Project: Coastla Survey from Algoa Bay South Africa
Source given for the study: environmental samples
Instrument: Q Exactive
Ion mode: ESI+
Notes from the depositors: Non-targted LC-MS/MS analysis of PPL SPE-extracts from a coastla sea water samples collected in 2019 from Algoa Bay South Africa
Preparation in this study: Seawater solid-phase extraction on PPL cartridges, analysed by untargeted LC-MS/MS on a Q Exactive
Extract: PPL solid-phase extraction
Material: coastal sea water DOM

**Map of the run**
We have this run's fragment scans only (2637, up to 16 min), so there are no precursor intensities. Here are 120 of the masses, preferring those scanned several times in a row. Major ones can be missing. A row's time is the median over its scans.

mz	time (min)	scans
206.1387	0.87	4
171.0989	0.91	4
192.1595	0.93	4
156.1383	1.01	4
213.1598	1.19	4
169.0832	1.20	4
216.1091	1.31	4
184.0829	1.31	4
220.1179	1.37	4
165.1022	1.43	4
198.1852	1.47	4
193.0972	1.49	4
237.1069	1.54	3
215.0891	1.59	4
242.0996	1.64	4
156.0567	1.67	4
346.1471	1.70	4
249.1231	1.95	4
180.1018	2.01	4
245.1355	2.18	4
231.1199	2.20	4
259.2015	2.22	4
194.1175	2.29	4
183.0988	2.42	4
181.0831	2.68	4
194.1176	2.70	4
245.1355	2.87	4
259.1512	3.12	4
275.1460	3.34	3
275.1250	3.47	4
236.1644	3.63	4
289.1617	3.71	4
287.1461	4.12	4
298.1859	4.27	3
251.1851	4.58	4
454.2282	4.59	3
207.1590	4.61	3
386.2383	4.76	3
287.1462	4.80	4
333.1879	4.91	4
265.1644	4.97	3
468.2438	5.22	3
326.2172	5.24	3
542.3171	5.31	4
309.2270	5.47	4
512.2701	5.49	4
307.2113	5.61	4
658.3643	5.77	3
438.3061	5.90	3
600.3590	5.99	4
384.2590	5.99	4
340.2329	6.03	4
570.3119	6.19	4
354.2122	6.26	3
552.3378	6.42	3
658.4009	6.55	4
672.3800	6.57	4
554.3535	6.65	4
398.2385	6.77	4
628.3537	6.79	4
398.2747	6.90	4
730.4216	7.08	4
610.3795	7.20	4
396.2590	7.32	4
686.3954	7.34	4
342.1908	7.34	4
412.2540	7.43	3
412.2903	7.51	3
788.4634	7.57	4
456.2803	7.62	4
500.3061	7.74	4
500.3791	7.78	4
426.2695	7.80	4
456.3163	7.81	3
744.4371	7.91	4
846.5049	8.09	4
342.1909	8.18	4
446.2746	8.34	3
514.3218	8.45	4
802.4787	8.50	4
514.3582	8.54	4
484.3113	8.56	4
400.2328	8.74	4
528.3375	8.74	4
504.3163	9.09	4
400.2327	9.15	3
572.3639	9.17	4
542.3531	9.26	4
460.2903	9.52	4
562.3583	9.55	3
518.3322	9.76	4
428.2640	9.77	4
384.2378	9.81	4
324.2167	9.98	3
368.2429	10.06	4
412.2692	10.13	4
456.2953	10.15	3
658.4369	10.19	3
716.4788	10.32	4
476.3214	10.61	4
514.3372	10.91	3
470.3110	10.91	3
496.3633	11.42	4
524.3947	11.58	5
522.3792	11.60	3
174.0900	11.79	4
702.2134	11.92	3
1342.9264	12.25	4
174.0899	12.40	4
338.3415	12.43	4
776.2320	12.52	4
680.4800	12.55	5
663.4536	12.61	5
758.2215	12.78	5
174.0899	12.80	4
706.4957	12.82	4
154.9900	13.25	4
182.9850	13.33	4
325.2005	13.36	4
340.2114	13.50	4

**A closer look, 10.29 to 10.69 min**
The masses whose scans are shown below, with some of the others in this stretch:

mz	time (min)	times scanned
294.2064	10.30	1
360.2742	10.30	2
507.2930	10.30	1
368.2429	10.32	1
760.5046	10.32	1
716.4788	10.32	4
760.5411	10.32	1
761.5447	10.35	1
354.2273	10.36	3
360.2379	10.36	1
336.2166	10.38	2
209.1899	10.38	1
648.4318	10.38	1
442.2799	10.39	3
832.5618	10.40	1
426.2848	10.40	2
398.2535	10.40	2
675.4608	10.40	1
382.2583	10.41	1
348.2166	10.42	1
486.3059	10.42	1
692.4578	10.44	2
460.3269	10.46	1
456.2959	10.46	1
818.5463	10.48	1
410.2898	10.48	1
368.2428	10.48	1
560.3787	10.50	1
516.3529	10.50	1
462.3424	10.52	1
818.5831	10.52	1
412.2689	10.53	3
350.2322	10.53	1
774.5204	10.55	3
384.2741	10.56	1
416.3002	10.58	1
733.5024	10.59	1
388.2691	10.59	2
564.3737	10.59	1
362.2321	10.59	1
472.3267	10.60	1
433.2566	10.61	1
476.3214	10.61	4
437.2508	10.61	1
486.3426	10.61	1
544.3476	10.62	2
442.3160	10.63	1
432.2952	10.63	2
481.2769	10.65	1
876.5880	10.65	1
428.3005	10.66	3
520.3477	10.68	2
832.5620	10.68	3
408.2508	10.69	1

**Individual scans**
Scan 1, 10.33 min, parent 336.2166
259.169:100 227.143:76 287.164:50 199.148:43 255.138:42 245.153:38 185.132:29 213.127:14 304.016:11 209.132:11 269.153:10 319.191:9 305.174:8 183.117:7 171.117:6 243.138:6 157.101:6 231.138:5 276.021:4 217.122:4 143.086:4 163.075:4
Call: Composition C19H30NO4+; not identified further. Confidence 1.00.
Peaks:
- 157.101: C12H13+
- 171.117: C13H15+
- 183.117: C14H15+
- 185.132: C14H17+
- 199.148: C15H19+
- 209.132: C16H17+
- 217.122: C14H17O2+
- 227.143: C16H19O+
- 231.138: C15H19O2+
- 243.138: C16H19O2+
- 245.153: C16H21O2+ (C3H9NO2 lost)
- 255.138: C17H19O2+
- 259.169: C17H23O2+ (C2H7NO2 lost)
- 269.153: C18H21O2+
- 287.164: C18H23O3+
- 305.174: C18H25O4+ (CH5N lost)
- 319.191: C19H27O4+ (NH3 lost)

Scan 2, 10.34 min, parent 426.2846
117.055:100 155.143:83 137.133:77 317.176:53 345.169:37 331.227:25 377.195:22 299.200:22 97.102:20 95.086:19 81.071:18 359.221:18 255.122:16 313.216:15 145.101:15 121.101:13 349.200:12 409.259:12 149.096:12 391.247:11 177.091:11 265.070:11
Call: Ion C23H40NO6+, likely [M+NH4]+ of C23H36O6; structure open. Confidence 0.98.
Peaks:
- 81.071: C6H9+
- 95.086: C7H11+
- 97.102: C7H13+
- 117.055: C5H9O3+
- 121.101: C9H13+
- 137.133: C10H17+
- 145.101: C11H13+
- 149.096: C10H13O+
- 155.143: C10H19O+
- 177.091: C11H13O2+
- 255.122: C13H19O5+
- 299.200: C20H27O2+
- 313.216: C21H29O2+
- 331.227: C21H31O3+
- 349.200: C20H29O5+
- 359.221: C22H31O4+
- 391.247: C23H35O5+ (H2O + NH3 lost)
- 409.259: C23H37O6+ (NH3 lost)

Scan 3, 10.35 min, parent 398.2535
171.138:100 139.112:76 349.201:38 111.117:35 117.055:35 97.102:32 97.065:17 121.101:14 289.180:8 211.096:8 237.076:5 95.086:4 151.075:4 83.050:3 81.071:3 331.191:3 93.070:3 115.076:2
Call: Ion C21H36NO6+, likely [M+NH4]+ of C21H32O6; structure open. Confidence 0.97.
Peaks:
- 97.065: C6H9O+
- 97.102: C7H13+
- 111.117: C8H15+
- 117.055: C5H9O3+
- 121.101: C9H13+
- 139.112: C9H15O+
- 171.138: C10H19O2+
- 211.096: C11H15O4+
- 289.180: C18H25O3+
- 349.201: C20H29O5+

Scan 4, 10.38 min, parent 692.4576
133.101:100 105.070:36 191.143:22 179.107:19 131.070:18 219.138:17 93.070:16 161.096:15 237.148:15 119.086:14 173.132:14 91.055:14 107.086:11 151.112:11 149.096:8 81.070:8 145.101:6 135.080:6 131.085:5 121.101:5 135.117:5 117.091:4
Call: Best ion formula, uncertain: C35H66NO12+. Confidence 0.58.
Peaks:
- 81.070: C6H9+
- 91.055: C7H7+
- 93.070: C7H9+
- 105.070: C8H9+
- 107.086: C8H11+
- 117.091: C6H13O2+
- 119.086: C9H11+
- 121.101: C9H13+
- 131.070: C6H11O3+
- 131.085: C10H11+
- 133.101: C10H13+
- 135.080: C9H11O+
- 135.117: C10H15+
- 145.101: C11H13+
- 149.096: C10H13O+
- 151.112: C10H15O+
- 161.096: C11H13O+
- 173.132: C13H17+
- 179.107: C11H15O2+
- 191.143: C13H19O+
- 219.138: C14H19O2+
- 237.148: C14H21O3+

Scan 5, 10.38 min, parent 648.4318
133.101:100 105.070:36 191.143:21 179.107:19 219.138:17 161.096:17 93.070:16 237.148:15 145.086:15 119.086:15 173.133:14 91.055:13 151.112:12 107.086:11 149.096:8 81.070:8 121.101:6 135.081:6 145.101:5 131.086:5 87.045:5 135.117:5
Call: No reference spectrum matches. Ranked ion formulas (unconfirmed): C33H62NO11+, score 0.70. If right, neutral C33H58O11, [M+NH4]+. If C33H62NO11+: peaks explained: 237.148 C14H21O3+, 219.138 C14H19O2+, 191.143 C13H19O+, 179.107 C11H15O2+, 173.133 C13H17+, 161.096 C11H13O+, 151.112 C10H15O+, 149.096 C10H13O+, 145.101 C11H13+, 145.086 C7H13O3+, 135.117 C10H15+, 135.081 C9H11O+, 133.101 C10H13+, 131.086 C10H11+, 121.101 C9H13+, 119.086 C9H11+, 107.086 C8H11+, 105.070 C8H9+, 93.070 C7H9+, 91.055 C7H7+, 87.045 C4H7O2+, 81.070 C6H9+.

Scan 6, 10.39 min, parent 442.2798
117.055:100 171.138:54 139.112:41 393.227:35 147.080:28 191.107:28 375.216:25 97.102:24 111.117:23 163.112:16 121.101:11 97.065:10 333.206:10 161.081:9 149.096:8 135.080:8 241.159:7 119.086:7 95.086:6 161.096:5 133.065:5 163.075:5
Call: Composition C23H40NO7+; not identified further. Confidence 0.99.
Peaks:
- 95.086: C7H11+
- 97.065: C6H9O+
- 97.102: C7H13+
- 111.117: C8H15+
- 117.055: C5H9O3+
- 119.086: C9H11+
- 121.101: C9H13+
- 133.065: C9H9O+
- 135.080: C9H11O+
- 139.112: C9H15O+
- 147.080: C10H11O+
- 149.096: C10H13O+
- 161.081: C7H13O4+
- 161.096: C11H13O+
- 163.075: C10H11O2+
- 163.112: C11H15O+
- 171.138: C10H19O2+
- 191.107: C12H15O2+
- 241.159: C17H21O+
- 333.206: C20H29O4+
- 375.216: C22H31O5+
- 393.227: C22H33O6+

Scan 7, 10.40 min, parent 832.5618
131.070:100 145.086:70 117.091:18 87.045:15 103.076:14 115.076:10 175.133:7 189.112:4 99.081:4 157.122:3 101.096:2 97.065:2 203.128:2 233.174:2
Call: Best ion formula, uncertain: C40H82NO16+. Confidence 0.55.
Peaks:
- 87.045: C4H7O2+
- 103.076: C5H11O2+
- 115.076: C6H11O2+
- 117.091: C6H13O2+
- 131.070: C6H11O3+
- 145.086: C7H13O3+
- 175.133: C9H19O3+
- 189.112: C9H17O4+

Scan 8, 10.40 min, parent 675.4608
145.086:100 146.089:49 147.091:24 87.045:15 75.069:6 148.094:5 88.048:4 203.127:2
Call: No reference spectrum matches. Formula: undetermined. Fragments with one fitting formula: 145.086 C7H13O3+, 87.045 C4H7O2+.

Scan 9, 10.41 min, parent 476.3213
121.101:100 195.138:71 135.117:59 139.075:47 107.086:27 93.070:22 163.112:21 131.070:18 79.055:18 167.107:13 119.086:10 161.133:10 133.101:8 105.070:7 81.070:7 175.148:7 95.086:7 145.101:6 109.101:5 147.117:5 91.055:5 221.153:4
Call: Best ion formula, uncertain: C24H46NO8+. Confidence 0.56.
Peaks:
- 79.055: C6H7+
- 81.070: C6H9+
- 91.055: C7H7+
- 93.070: C7H9+
- 95.086: C7H11+
- 105.070: C8H9+
- 107.086: C8H11+
- 109.101: C8H13+
- 119.086: C9H11+
- 121.101: C9H13+
- 131.070: C6H11O3+
- 133.101: C10H13+
- 135.117: C10H15+
- 139.075: C8H11O2+
- 145.101: C11H13+
- 147.117: C11H15+
- 161.133: C12H17+
- 163.112: C11H15O+
- 167.107: C10H15O2+
- 175.148: C13H19+
- 195.138: C12H19O2+
- 221.153: C14H21O2+

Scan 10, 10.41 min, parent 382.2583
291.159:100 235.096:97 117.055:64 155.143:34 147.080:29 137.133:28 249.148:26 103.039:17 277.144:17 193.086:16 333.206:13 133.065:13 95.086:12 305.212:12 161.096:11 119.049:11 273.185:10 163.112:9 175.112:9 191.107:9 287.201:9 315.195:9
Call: Best ion formula, uncertain: C21H36NO5+. Confidence 0.55.
Peaks:
- 95.086: C7H11+
- 103.039: C4H7O3+
- 117.055: C5H9O3+
- 119.049: C8H7O+
- 133.065: C9H9O+
- 137.133: C10H17+
- 147.080: C10H11O+
- 155.143: C10H19O+
- 161.096: C11H13O+
- 163.112: C11H15O+
- 175.112: C12H15O+
- 191.107: C12H15O2+
- 193.086: C11H13O3+
- 249.148: C15H21O3+
- 273.185: C18H25O2+
- 287.201: C19H27O2+
- 305.212: C19H29O3+ (C2H7NO2 lost)
- 315.195: C20H27O3+
- 333.206: C20H29O4+

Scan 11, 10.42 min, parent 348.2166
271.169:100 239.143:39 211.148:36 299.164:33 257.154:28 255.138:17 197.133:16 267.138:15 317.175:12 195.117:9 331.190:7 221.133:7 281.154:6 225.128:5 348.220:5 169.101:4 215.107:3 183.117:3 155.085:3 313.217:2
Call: Ion C20H30NO4+, likely [M+NH4]+ of C20H26O4; structure open. Confidence 0.97.
Peaks:
- 197.133: C15H17+
- 211.148: C16H19+
- 221.133: C17H17+
- 239.143: C17H19O+
- 255.138: C17H19O2+
- 257.154: C17H21O2+ (C3H9NO2 lost)
- 267.138: C18H19O2+
- 271.169: C18H23O2+ (C2H7NO2 lost)
- 281.154: C19H21O2+
- 299.164: C19H23O3+
- 317.175: C19H25O4+ (CH5N lost)
- 331.190: C20H27O4+ (NH3 lost)
- 348.220: C20H30NO4+ (precursor)

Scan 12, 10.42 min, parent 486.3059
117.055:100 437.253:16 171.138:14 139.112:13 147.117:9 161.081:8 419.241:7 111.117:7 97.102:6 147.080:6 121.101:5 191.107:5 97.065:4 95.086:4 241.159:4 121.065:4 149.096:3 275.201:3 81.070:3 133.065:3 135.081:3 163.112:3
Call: Ion C25H44NO8+, likely [M+NH4]+ of C25H40O8; structure open. Confidence 0.96.
Peaks:
- 95.086: C7H11+
- 97.065: C6H9O+
- 97.102: C7H13+
- 111.117: C8H15+
- 117.055: C5H9O3+
- 121.101: C9H13+
- 139.112: C9H15O+
- 147.080: C10H11O+
- 147.117: C11H15+
- 161.081: C7H13O4+
- 171.138: C10H19O2+
- 191.107: C12H15O2+
- 437.253: C24H37O7+

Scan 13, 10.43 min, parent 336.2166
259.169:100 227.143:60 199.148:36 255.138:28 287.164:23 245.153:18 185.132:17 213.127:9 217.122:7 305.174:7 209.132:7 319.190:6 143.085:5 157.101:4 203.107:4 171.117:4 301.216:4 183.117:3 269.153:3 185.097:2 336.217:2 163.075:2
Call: Composition C19H30NO4+; not identified further. Confidence 1.00.
Peaks:
- 143.085: C11H11+
- 157.101: C12H13+
- 171.117: C13H15+
- 185.132: C14H17+
- 199.148: C15H19+
- 203.107: C13H15O2+
- 209.132: C16H17+
- 217.122: C14H17O2+
- 227.143: C16H19O+
- 245.153: C16H21O2+ (C3H9NO2 lost)
- 255.138: C17H19O2+
- 259.169: C17H23O2+ (C2H7NO2 lost)
- 287.164: C18H23O3+
- 305.174: C18H25O4+ (CH5N lost)
- 319.190: C19H27O4+ (NH3 lost)
- 336.217: C19H30NO4+ (precursor)

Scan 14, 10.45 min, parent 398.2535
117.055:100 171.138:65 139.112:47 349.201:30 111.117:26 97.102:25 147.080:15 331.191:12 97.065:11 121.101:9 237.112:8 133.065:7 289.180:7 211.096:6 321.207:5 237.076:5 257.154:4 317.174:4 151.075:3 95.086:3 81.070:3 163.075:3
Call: Ion C21H36NO6+, likely [M+NH4]+ of C21H32O6; structure open. Confidence 1.00.
Peaks:
- 97.065: C6H9O+
- 97.102: C7H13+
- 111.117: C8H15+
- 117.055: C5H9O3+
- 121.101: C9H13+
- 133.065: C9H9O+
- 139.112: C9H15O+
- 147.080: C10H11O+
- 171.138: C10H19O2+
- 211.096: C11H15O4+
- 237.112: C13H17O4+
- 289.180: C18H25O3+
- 331.191: C20H27O4+
- 349.201: C20H29O5+

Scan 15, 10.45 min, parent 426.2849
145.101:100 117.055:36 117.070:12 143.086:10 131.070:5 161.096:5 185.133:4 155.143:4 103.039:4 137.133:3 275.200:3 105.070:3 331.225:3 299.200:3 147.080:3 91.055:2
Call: Composition C23H40NO6+; not identified further. Confidence 0.97.
Peaks:
- 117.055: C5H9O3+
- 117.070: C9H9+
- 131.070: C6H11O3+
- 143.086: C11H11+
- 145.101: C11H13+
- 155.143: C10H19O+
- 161.096: C11H13O+
- 185.133: C14H17+

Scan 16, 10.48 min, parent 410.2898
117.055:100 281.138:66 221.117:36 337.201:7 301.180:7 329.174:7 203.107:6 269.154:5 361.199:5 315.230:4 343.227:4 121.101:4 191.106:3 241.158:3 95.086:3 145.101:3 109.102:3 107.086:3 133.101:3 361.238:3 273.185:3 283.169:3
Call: Ion C23H40NO5+, likely [M+NH4]+ of C23H36O5; structure open. Confidence 0.95.
Peaks:
- 117.055: C5H9O3+
- 203.107: C13H15O2+
- 221.117: C13H17O3+
- 281.138: C15H21O5+
- 337.201: C19H29O5+ (C4H11N lost)

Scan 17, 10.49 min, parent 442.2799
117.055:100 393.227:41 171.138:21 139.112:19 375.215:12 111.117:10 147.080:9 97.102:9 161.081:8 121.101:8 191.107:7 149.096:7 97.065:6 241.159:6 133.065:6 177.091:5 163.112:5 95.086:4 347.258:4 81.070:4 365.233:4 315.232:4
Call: Ion C23H40NO7+, likely [M+NH4]+ of C23H36O7; structure open. Confidence 0.97.
Peaks:
- 95.086: C7H11+
- 97.065: C6H9O+
- 97.102: C7H13+
- 111.117: C8H15+
- 117.055: C5H9O3+
- 121.101: C9H13+
- 133.065: C9H9O+
- 139.112: C9H15O+
- 147.080: C10H11O+
- 149.096: C10H13O+
- 161.081: C7H13O4+
- 163.112: C11H15O+
- 171.138: C10H19O2+
- 177.091: C11H13O2+
- 191.107: C12H15O2+
- 241.159: C17H21O+
- 347.258: C22H35O3+ (CH5NO4 lost)
- 393.227: C22H33O6+

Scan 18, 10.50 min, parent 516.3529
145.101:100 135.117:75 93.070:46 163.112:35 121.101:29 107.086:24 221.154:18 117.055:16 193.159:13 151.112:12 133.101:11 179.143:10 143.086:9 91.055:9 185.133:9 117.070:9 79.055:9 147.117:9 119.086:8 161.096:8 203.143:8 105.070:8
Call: Ion C27H50NO8+, likely [M+NH4]+ of C27H46O8; structure open. Confidence 0.86.
Peaks:
- 79.055: C6H7+
- 91.055: C7H7+
- 93.070: C7H9+
- 105.070: C8H9+
- 107.086: C8H11+
- 117.055: C5H9O3+
- 117.070: C9H9+
- 119.086: C9H11+
- 121.101: C9H13+
- 133.101: C10H13+
- 135.117: C10H15+
- 143.086: C11H11+
- 145.101: C11H13+
- 147.117: C11H15+
- 151.112: C10H15O+
- 161.096: C11H13O+
- 163.112: C11H15O+
- 179.143: C12H19O+
- 185.133: C14H17+
- 193.159: C13H21O+
- 203.143: C14H19O+
- 221.154: C14H21O2+

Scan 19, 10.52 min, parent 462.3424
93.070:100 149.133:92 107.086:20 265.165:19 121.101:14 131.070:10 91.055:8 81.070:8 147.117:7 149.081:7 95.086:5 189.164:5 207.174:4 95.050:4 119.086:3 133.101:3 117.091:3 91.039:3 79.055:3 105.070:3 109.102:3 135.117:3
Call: Ion C24H48NO7+, likely [M+NH4]+ of C24H44O7; structure open. Confidence 0.93. Class: Prenol lipids.
Peaks:
- 81.070: C6H9+
- 91.055: C7H7+
- 93.070: C7H9+
- 95.086: C7H11+
- 107.086: C8H11+
- 121.101: C9H13+
- 131.070: C6H11O3+
- 147.117: C11H15+
- 149.081: C6H13O4+
- 149.133: C11H17+
- 189.164: C14H21+
- 265.165: C12H25O6+

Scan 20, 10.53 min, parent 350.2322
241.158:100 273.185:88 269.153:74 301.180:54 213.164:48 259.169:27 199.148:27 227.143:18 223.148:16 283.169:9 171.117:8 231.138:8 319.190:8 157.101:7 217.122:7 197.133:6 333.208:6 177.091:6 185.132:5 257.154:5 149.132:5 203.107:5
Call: Composition C20H32NO4+; not identified further. Confidence 1.00.
Peaks:
- 149.132: C11H17+
- 157.101: C12H13+
- 171.117: C13H15+
- 177.091: C11H13O2+
- 185.132: C14H17+
- 199.148: C15H19+
- 203.107: C13H15O2+
- 213.164: C16H21+
- 217.122: C14H17O2+
- 223.148: C17H19+
- 231.138: C15H19O2+
- 241.158: C17H21O+
- 257.154: C17H21O2+
- 259.169: C17H23O2+ (C3H9NO2 lost)
- 269.153: C18H21O2+
- 273.185: C18H25O2+ (C2H7NO2 lost)
- 283.169: C19H23O2+
- 301.180: C19H25O3+
- 319.190: C19H27O4+ (CH5N lost)

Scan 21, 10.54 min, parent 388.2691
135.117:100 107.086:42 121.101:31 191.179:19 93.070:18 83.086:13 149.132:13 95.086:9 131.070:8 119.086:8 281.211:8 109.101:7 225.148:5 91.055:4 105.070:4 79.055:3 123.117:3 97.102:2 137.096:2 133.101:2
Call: Ion C20H38NO6+, likely [M+NH4]+ of C20H34O6; structure open. Confidence 0.99.
Peaks:
- 83.086: C6H11+
- 91.055: C7H7+
- 93.070: C7H9+
- 95.086: C7H11+
- 107.086: C8H11+
- 109.101: C8H13+
- 119.086: C9H11+
- 121.101: C9H13+
- 131.070: C6H11O3+
- 135.117: C10H15+
- 149.132: C11H17+
- 191.179: C14H23+
- 225.148: C13H21O3+
- 281.211: C17H29O3+

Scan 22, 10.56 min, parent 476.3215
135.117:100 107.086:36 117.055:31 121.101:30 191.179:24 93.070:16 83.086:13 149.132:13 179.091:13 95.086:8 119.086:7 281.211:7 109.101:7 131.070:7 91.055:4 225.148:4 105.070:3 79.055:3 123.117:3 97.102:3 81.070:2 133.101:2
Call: Ion C24H46NO8+, likely [M+NH4]+ of C24H42O8; structure open. Confidence 0.97.
Peaks:
- 83.086: C6H11+
- 93.070: C7H9+
- 95.086: C7H11+
- 107.086: C8H11+
- 109.101: C8H13+
- 117.055: C5H9O3+
- 119.086: C9H11+
- 121.101: C9H13+
- 131.070: C6H11O3+
- 135.117: C10H15+
- 149.132: C11H17+
- 179.091: C7H15O5+
- 191.179: C14H23+
- 281.211: C17H29O3+

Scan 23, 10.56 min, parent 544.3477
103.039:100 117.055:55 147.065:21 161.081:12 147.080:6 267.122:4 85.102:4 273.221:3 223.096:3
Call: Ion C28H50NO9+, likely [M+NH4]+ of C28H46O9; structure open. Confidence 0.96.
Peaks:
- 85.102: C6H13+
- 103.039: C4H7O3+
- 117.055: C5H9O3+
- 147.065: C6H11O4+
- 147.080: C10H11O+
- 161.081: C7H13O4+
- 267.122: C14H19O5+

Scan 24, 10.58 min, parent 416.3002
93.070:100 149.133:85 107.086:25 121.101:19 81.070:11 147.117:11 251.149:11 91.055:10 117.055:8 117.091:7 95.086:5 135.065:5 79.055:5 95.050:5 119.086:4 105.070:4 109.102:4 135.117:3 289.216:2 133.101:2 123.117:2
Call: Ion C22H42NO6+, likely [M+NH4]+ of C22H38O6; structure open. Confidence 0.96.
Peaks:
- 79.055: C6H7+
- 81.070: C6H9+
- 91.055: C7H7+
- 93.070: C7H9+
- 95.050: C6H7O+
- 95.086: C7H11+
- 107.086: C8H11+
- 117.055: C5H9O3+
- 117.091: C6H13O2+
- 119.086: C9H11+
- 121.101: C9H13+
- 135.065: C5H11O4+
- 147.117: C11H15+
- 149.133: C11H17+
- 251.149: C11H23O6+

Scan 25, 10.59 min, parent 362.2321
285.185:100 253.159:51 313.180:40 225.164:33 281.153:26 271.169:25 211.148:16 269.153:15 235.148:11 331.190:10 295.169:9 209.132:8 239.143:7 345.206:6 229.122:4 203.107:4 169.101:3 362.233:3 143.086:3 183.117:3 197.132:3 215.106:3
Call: Ion C21H32NO4+, likely [M+NH4]+ of C21H28O4; structure open. Confidence 0.86.
Peaks:
- 211.148: C16H19+
- 225.164: C17H21+
- 235.148: C18H19+
- 253.159: C18H21O+
- 269.153: C18H21O2+
- 271.169: C18H23O2+ (C3H9NO2 lost)
- 281.153: C19H21O2+
- 285.185: C19H25O2+ (C2H7NO2 lost)
- 295.169: C20H23O2+
- 313.180: C20H25O3+
- 331.190: C20H27O4+ (CH5N lost)
- 345.206: C21H29O4+ (NH3 lost)
- 362.233: C21H32NO4+ (precursor)

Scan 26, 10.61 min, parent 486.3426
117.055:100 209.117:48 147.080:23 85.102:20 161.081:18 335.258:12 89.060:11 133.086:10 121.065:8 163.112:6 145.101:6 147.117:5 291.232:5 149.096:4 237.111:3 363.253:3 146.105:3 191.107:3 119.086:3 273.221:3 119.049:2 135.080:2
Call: Ion C26H48NO7+, likely [M+NH4]+ of C26H44O7; structure open. Confidence 0.96.
Peaks:
- 85.102: C6H13+
- 117.055: C5H9O3+
- 121.065: C8H9O+
- 145.101: C11H13+
- 147.080: C10H11O+
- 147.117: C11H15+
- 161.081: C7H13O4+
- 163.112: C11H15O+
- 209.117: C12H17O3+
- 291.232: C19H31O2+
- 335.258: C21H35O3+

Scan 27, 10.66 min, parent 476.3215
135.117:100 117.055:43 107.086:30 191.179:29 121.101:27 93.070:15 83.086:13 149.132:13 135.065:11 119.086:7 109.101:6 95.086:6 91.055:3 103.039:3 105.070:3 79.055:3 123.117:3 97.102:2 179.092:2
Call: Ion C24H46NO8+, likely [M+NH4]+ of C24H42O8; structure open. Confidence 0.97.
Peaks:
- 83.086: C6H11+
- 93.070: C7H9+
- 95.086: C7H11+
- 107.086: C8H11+
- 109.101: C8H13+
- 117.055: C5H9O3+
- 119.086: C9H11+
- 121.101: C9H13+
- 135.065: C5H11O4+
- 135.117: C10H15+
- 149.132: C11H17+
- 191.179: C14H23+

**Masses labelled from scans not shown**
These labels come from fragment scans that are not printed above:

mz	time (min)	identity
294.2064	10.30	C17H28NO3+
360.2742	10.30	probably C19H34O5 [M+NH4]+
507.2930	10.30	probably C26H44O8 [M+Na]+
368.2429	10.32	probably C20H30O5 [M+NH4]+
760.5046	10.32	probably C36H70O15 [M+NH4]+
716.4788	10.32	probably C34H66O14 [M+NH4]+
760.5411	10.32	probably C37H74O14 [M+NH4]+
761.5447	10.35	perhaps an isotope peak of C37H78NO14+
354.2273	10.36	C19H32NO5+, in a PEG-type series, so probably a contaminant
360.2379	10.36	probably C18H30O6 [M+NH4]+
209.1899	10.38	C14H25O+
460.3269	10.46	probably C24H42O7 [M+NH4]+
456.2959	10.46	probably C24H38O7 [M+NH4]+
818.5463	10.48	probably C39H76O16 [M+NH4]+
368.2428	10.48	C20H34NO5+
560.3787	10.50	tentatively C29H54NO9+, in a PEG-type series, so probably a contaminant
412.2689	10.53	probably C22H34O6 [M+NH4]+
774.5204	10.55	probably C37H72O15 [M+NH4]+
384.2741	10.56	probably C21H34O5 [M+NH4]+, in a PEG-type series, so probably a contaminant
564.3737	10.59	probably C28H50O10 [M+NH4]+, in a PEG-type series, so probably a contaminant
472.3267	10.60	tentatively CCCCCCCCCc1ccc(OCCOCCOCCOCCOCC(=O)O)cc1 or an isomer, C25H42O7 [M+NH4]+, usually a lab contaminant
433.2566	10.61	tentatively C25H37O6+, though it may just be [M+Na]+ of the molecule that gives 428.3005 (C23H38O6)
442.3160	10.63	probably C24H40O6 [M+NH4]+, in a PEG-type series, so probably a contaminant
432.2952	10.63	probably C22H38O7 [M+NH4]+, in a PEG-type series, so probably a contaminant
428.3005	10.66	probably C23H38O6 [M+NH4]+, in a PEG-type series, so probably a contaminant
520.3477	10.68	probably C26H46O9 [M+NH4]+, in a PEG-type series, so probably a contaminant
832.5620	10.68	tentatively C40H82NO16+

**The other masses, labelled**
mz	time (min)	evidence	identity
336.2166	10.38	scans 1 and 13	C19H30NO4+
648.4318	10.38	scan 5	unknown
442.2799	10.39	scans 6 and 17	probably C23H36O7 [M+NH4]+, in a PEG-type series, so probably a contaminant
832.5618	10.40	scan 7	tentatively C40H82NO16+
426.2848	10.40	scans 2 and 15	probably C23H36O6 [M+NH4]+
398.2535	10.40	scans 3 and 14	probably C21H32O6 [M+NH4]+, in a PEG-type series, so probably a contaminant
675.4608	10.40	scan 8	unknown
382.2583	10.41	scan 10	tentatively C21H36NO5+
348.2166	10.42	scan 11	probably C20H26O4 [M+NH4]+
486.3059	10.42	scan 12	probably C25H40O8 [M+NH4]+, in a PEG-type series, so probably a contaminant
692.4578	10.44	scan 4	tentatively C35H66NO12+
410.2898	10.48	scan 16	probably C23H36O5 [M+NH4]+
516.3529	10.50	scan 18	probably C27H46O8 [M+NH4]+, in a PEG-type series, so probably a contaminant
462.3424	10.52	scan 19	probably C24H44O7 [M+NH4]+
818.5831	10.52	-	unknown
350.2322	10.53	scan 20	C20H32NO4+
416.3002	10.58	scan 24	probably C22H38O6 [M+NH4]+
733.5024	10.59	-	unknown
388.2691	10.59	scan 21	probably C20H34O6 [M+NH4]+, in a PEG-type series, so probably a contaminant
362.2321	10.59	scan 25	probably C21H28O4 [M+NH4]+
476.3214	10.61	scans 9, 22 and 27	probably C24H42O8 [M+NH4]+, in a PEG-type series, so probably a contaminant
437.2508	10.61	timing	probably [M+Na]+ of the molecule that gives 432.2952 (C22H38O7), in a PEG-type series, so probably a contaminant
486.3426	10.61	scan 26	probably C26H44O7 [M+NH4]+, in a PEG-type series, so probably a contaminant
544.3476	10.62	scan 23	probably C28H46O9 [M+NH4]+
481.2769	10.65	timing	probably [M+Na]+ of the molecule that gives 476.3214 (C24H42O8), in a PEG-type series, so probably a contaminant
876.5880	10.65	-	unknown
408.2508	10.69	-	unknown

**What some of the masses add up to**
- At 10.61 min, 2 masses probably come from one molecule, C24H42O8, in a PEG-type series, so probably a contaminant: 476.3214 [M+NH4]+ and 481.2769 [M+Na]+.
- At 10.63 min, 2 masses probably come from one molecule, C22H38O7, in a PEG-type series, so probably a contaminant: 432.2952 [M+NH4]+ and 437.2508 [M+Na]+.